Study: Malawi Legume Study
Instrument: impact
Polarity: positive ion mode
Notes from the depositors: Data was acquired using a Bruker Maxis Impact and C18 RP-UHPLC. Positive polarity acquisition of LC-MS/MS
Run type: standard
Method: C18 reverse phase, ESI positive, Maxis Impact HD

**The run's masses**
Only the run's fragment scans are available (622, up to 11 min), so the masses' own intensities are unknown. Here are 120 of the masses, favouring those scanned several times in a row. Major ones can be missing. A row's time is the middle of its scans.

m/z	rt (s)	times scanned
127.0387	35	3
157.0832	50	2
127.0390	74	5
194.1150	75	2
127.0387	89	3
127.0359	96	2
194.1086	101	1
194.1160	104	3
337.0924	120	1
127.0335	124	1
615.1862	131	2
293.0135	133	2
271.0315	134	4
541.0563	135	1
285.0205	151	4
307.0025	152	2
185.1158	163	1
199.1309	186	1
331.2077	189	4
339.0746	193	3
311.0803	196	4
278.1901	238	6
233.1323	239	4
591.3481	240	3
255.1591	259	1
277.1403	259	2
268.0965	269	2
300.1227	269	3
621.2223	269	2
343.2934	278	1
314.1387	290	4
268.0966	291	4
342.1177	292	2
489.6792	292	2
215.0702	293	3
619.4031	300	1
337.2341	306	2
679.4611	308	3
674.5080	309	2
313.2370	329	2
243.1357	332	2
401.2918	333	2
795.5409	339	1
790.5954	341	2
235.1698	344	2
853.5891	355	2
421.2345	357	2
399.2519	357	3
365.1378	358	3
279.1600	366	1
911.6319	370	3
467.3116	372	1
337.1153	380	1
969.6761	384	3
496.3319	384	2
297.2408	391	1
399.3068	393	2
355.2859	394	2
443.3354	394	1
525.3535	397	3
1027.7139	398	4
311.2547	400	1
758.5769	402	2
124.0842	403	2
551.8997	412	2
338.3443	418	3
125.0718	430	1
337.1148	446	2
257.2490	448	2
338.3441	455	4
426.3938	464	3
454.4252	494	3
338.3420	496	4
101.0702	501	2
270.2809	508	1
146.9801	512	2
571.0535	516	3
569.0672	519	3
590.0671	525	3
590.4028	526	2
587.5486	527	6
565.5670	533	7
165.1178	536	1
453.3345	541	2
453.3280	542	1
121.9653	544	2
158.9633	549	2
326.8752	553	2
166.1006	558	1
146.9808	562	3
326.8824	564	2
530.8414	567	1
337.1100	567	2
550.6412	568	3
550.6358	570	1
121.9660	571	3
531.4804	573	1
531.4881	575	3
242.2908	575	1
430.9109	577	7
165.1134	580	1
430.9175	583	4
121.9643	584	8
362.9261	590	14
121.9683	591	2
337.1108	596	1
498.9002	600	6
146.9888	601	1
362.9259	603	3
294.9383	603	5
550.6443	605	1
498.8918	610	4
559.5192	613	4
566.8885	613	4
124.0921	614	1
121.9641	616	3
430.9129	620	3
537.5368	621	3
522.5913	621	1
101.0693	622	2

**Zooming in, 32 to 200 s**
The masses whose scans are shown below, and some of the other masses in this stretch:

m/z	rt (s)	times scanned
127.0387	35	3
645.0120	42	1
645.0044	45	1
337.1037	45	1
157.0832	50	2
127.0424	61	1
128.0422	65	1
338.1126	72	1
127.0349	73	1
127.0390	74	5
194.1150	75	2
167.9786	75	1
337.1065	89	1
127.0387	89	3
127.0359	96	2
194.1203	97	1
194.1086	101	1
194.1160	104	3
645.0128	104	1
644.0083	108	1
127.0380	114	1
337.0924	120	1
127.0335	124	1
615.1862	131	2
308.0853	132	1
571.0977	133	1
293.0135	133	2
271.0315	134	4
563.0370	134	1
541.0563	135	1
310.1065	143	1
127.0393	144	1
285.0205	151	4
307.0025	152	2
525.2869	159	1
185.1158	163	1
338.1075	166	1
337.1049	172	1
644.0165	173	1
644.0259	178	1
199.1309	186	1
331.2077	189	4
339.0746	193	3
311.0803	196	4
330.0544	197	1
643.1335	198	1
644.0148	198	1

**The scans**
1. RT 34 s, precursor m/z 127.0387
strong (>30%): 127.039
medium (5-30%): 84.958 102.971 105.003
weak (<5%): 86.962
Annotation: Tentative composition C6H7O3+.

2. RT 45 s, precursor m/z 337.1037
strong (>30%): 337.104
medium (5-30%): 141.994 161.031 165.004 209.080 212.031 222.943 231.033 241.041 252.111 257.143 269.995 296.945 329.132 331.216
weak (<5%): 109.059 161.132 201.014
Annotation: Tentative composition C18H18NaO5+. Another ion of the same compound would help confirm this.

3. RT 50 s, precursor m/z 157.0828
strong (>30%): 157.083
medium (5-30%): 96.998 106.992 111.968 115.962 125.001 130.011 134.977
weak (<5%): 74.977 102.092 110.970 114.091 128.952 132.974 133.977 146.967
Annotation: Tentative composition C6H14NaO3+. The call may need more than this one scan.

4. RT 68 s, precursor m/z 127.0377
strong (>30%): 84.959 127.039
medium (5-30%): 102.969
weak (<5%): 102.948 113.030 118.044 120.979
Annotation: Reads as inorganic or metal-containing ion.

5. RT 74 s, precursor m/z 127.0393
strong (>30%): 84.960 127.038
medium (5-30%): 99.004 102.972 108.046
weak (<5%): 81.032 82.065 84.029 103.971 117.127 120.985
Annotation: No annotation.

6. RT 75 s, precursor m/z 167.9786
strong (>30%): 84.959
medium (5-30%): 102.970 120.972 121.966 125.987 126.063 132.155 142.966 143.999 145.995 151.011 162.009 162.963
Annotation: Reads as inorganic or metal-containing ion. This scan alone may not settle the call.

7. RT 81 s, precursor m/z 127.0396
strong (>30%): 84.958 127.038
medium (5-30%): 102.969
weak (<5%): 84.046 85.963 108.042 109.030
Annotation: Tentative composition C6H7O3+. This scan alone may not settle the call.

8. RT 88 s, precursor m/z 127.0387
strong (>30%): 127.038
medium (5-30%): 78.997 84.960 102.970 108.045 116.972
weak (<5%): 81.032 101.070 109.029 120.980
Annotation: Tentative composition C6H7O3+.

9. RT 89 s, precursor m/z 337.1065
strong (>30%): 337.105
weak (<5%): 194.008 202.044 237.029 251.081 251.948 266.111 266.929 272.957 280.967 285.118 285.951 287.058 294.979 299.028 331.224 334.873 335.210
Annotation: Tentative composition C18H18NaO5+. Another ion of the same compound would help confirm this.

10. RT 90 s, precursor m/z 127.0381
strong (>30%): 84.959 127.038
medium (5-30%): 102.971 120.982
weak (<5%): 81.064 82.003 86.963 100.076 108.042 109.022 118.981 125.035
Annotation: Reads as inorganic or metal-containing ion.

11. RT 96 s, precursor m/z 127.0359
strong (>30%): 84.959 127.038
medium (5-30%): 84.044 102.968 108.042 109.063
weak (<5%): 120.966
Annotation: Reads as inorganic or metal-containing ion.

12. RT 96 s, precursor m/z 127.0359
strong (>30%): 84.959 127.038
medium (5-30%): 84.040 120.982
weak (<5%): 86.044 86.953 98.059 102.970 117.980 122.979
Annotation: Reads as inorganic or metal-containing ion. This scan alone may not settle the call.

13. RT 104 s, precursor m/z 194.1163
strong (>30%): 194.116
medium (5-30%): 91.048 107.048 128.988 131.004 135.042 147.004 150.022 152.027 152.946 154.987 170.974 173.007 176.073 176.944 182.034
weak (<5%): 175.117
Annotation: Ion formula C11H16NO2+; adduct and structure open. This scan alone may not settle the call.

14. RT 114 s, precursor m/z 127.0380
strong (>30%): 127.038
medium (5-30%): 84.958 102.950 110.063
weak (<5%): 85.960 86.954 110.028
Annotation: Tentative composition C6H7O3+. This scan alone may not settle the call.

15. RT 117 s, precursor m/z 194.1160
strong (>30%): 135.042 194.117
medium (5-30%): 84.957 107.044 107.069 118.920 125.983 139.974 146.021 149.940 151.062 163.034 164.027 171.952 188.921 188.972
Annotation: Tentative composition C11H16NO2+. This scan alone may not settle the call.

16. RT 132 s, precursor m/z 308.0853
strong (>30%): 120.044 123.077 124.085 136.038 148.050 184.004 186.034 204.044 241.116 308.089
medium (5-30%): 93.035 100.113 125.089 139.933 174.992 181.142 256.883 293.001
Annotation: Low-mass fragments fit 100.113 C6H14N+, 93.035 C6H5O+.

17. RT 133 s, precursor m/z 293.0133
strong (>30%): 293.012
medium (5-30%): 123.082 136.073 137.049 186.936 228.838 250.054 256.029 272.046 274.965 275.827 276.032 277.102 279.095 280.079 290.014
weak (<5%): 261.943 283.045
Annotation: Tentative composition C9H10N4NaO2S2+. This scan alone may not settle the call.

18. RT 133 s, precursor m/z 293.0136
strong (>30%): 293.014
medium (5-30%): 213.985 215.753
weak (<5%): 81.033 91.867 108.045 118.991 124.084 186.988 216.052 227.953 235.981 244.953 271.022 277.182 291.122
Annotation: Tentative composition C9H10N4NaO2S2+. This scan alone may not settle the call.

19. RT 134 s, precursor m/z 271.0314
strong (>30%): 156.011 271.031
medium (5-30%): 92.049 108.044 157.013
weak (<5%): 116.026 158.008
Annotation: [M+H]+ of sulfamethizole (C9H10N4O2S2); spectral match. Cc1nnc(NS(=O)(=O)c2ccc(N)cc2)s1. Belongs to Benzenoids > Benzene and substituted derivatives.
Fragment ions: 271.031 = precursor | 158.008 = C6H8NS2+ | 156.011 = C6H6NO2S+ from *S(=O)(=O)c1ccc(N)cc1 | 108.044 = C6H6NO+ | 92.049 = C6H6N+ from *c1ccc(N)cc1

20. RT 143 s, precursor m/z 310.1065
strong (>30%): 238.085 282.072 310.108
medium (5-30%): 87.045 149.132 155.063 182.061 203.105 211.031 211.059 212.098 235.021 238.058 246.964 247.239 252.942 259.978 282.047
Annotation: Tentative composition C18H16NO4+. This scan alone may not settle the call.

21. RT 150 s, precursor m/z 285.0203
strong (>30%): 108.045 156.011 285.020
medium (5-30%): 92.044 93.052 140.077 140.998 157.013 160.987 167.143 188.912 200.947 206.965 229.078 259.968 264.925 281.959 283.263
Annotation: Tentatively Sulfachloropyridazine, Nc1ccc(S(=O)(=O)Nc2ccc(Cl)nn2)cc1 (C10H9ClN4O2S, [M+H]+). Likely class: Benzene and substituted derivatives.
Fragment ions: 285.020 = precursor | 156.011 = C6H6NO2S+ | 108.045 = C6H6NO+
Candidates for C10H9ClN4O2S [M+H]+, with the chance of each: Sulfachloropyridazine, Nc1ccc(S(=O)(=O)Nc2ccc(Cl)nn2)cc1 56% | Sulfaclozine, Nc1ccc(S(=O)(=O)Nc2cncc(Cl)n2)cc1 37% | not listed 7%

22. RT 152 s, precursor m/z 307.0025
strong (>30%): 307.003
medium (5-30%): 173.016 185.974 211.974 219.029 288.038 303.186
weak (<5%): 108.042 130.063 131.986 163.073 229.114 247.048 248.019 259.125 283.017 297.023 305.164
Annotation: Appears at about the same time as scan 21, and the two masses fit one molecule, C10H9ClN4O2S, as [M+H]+ there and [M+Na]+ here. So this ion is probably C10H9ClN4NaO2S+.
Fragment ions: 307.003 = precursor | 248.019 = C9H8ClN3NaO2+ | 130.063 = C7H9NNa+ | 108.042 = C4H7NNaO+

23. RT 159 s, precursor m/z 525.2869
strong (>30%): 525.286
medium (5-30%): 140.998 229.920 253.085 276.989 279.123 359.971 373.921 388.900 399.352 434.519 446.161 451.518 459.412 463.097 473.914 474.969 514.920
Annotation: Ion formula C22H46NaO12+; adduct and structure open. Another ion of the same compound would help confirm this.

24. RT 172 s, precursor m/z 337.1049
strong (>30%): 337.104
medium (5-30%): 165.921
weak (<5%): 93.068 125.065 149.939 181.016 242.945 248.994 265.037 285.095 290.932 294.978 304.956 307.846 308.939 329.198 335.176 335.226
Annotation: Ion formula C18H18NaO5+; adduct and structure open. Another ion of the same compound would help confirm this.

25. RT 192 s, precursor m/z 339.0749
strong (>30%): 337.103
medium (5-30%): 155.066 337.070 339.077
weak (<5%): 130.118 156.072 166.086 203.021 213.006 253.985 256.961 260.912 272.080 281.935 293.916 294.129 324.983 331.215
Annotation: Tentative composition C13H15N4O5S+. This scan alone may not settle the call. Some main peaks are unassigned, so the spectrum may be mixed.

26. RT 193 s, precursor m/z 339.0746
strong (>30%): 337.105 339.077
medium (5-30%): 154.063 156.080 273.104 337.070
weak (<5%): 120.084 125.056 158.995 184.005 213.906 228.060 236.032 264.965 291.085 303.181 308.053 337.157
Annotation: Tentative composition C13H15N4O5S+. This scan alone may not settle the call. Some main peaks are unassigned, so the spectrum may be mixed.

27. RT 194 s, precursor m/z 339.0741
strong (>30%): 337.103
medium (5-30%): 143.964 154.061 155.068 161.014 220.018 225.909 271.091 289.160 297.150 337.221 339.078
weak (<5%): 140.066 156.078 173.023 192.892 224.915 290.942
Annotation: Tentative composition C13H15N4O5S+. This scan alone may not settle the call. Some main peaks are unassigned, so the spectrum may be mixed.

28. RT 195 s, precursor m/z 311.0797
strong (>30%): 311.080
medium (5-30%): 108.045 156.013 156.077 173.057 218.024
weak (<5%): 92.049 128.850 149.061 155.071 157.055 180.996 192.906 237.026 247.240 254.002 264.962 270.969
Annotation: Tentatively Sulfadimethoxine, COc1cc(NS(=O)(=O)c2ccc(N)cc2)nc(OC)n1 (C12H14N4O4S, [M+H]+). Likely class: Benzene and substituted derivatives.
Fragment ions: 311.080 = precursor | 218.024 = C6H8N3O4S+ | 180.996 = C8H5O3S+ | 173.057 = C6H9N2O4+ | 157.055 = C5H9N4S+ | 156.077 = C6H10N3O2+ | 155.071 = C8H11O3+ | 149.061 = C9H9O2+ | 108.045 = C6H6NO+ | 92.049 = C6H6N+
Candidates for C12H14N4O4S [M+H]+, with the chance of each: Sulfadimethoxine, COc1cc(NS(=O)(=O)c2ccc(N)cc2)nc(OC)n1 56% | Sulfadoxine, COc1ncnc(NS(=O)(=O)c2ccc(N)cc2)c1OC 8% | sulphamoprine, COc1cc(OC)nc(NS(=O)(=O)c2ccc(N)cc2)n1 5% | not listed 31%

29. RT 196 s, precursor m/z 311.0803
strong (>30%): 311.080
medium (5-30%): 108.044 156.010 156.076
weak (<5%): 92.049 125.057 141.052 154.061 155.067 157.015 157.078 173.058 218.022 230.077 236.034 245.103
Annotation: Likely Sulfadimethoxine, COc1cc(NS(=O)(=O)c2ccc(N)cc2)nc(OC)n1 (C12H14N4O4S, [M+H]+). Likely class: Benzene and substituted derivatives.
Fragment ions: 311.080 = precursor | 245.103 = C12H13N4O2+ | 218.022 = C6H8N3O4S+ from *S(=O)(=O)Nc1cc(OC)nc(OC)n1 | 156.076 = C6H10N3O2+ from *Nc1cc(OC)nc(OC)n1 | 154.061 = C6H8N3O2+ from *Nc1cc(OC)nc(OC)n1 | 108.044 = C6H6NO+ | 92.049 = C6H6N+ from *c1ccc(N)cc1
Candidates for C12H14N4O4S [M+H]+, with the chance of each: Sulfadimethoxine, COc1cc(NS(=O)(=O)c2ccc(N)cc2)nc(OC)n1 79% | sulphamoprine, COc1cc(OC)nc(NS(=O)(=O)c2ccc(N)cc2)n1 9% | Sulfadoxine, COc1ncnc(NS(=O)(=O)c2ccc(N)cc2)c1OC 5% | not listed 7%

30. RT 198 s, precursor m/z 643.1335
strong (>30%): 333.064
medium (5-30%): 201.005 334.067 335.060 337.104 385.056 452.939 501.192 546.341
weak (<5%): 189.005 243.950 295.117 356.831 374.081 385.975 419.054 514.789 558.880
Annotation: Appears at about the same time as scan 29, and the two masses fit one molecule, C12H14N4O4S, as [M+H]+ there and [2M+Na]+ here. So this ion is probably C24H28N8NaO8S2+.

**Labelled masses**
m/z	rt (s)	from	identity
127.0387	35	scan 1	tentatively C6H7O3+
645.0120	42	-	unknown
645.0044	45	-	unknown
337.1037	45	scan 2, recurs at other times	tentatively C18H18NaO5+ (perhaps background, or a peak's tail)
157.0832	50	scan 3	tentatively C6H14NaO3+
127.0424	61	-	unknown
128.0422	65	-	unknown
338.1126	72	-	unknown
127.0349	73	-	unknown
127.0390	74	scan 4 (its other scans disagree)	probably an inorganic or metal-containing ion
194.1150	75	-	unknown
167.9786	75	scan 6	probably an inorganic or metal-containing ion
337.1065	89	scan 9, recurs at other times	tentatively C18H18NaO5+ (perhaps background, or a peak's tail)
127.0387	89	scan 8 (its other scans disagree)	tentatively C6H7O3+
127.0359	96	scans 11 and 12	probably an inorganic or metal-containing ion
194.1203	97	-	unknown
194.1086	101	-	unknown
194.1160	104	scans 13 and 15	probably C11H16NO2+
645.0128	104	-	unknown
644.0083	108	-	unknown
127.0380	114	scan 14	tentatively C6H7O3+
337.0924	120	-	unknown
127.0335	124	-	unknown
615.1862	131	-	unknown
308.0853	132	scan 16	unknown
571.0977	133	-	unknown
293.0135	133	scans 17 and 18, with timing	probably [M+Na]+ of the molecule that gives 271.0315 (putatively sulfamethizole), often an added standard
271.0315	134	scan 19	putatively sulfamethizole, C9H10N4O2S2 [M+H]+, often an added standard
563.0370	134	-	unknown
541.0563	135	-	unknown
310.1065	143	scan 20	tentatively C18H16NO4+
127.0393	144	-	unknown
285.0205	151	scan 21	tentatively Sulfachloropyridazine, C10H9ClN4O2S [M+H]+, often an added standard
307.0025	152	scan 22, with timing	probably [M+Na]+ of the molecule that gives 285.0205 (tentatively Sulfachloropyridazine), often an added standard
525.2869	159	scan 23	probably C22H46NaO12+
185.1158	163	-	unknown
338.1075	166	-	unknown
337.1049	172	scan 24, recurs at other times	probably C18H18NaO5+ (perhaps background, or a peak's tail)
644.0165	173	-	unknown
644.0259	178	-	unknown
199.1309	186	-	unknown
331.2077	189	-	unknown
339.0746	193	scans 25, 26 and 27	tentatively C13H15N4O5S+ (the spectrum may be mixed)
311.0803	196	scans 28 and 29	likely Sulfadimethoxine, C12H14N4O4S [M+H]+, often an added standard
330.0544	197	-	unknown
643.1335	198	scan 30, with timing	probably [2M+Na]+ of the molecule that gives 311.0803 (likely Sulfadimethoxine), often an added standard
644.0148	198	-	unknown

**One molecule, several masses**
- At 134 s, 2 masses probably come from one molecule, putatively sulfamethizole (C9H10N4O2S2), often an added standard: 271.0315 [M+H]+ and 293.0135 [M+Na]+.
- At 151 s, 2 masses probably come from one molecule, tentatively Sulfachloropyridazine (C10H9ClN4O2S), often an added standard: 285.0205 [M+H]+ and 307.0025 [M+Na]+.
- At 196 s, 2 masses probably come from one molecule, likely Sulfadimethoxine (C12H14N4O4S), often an added standard: 311.0803 [M+H]+ and 643.1335 [2M+Na]+.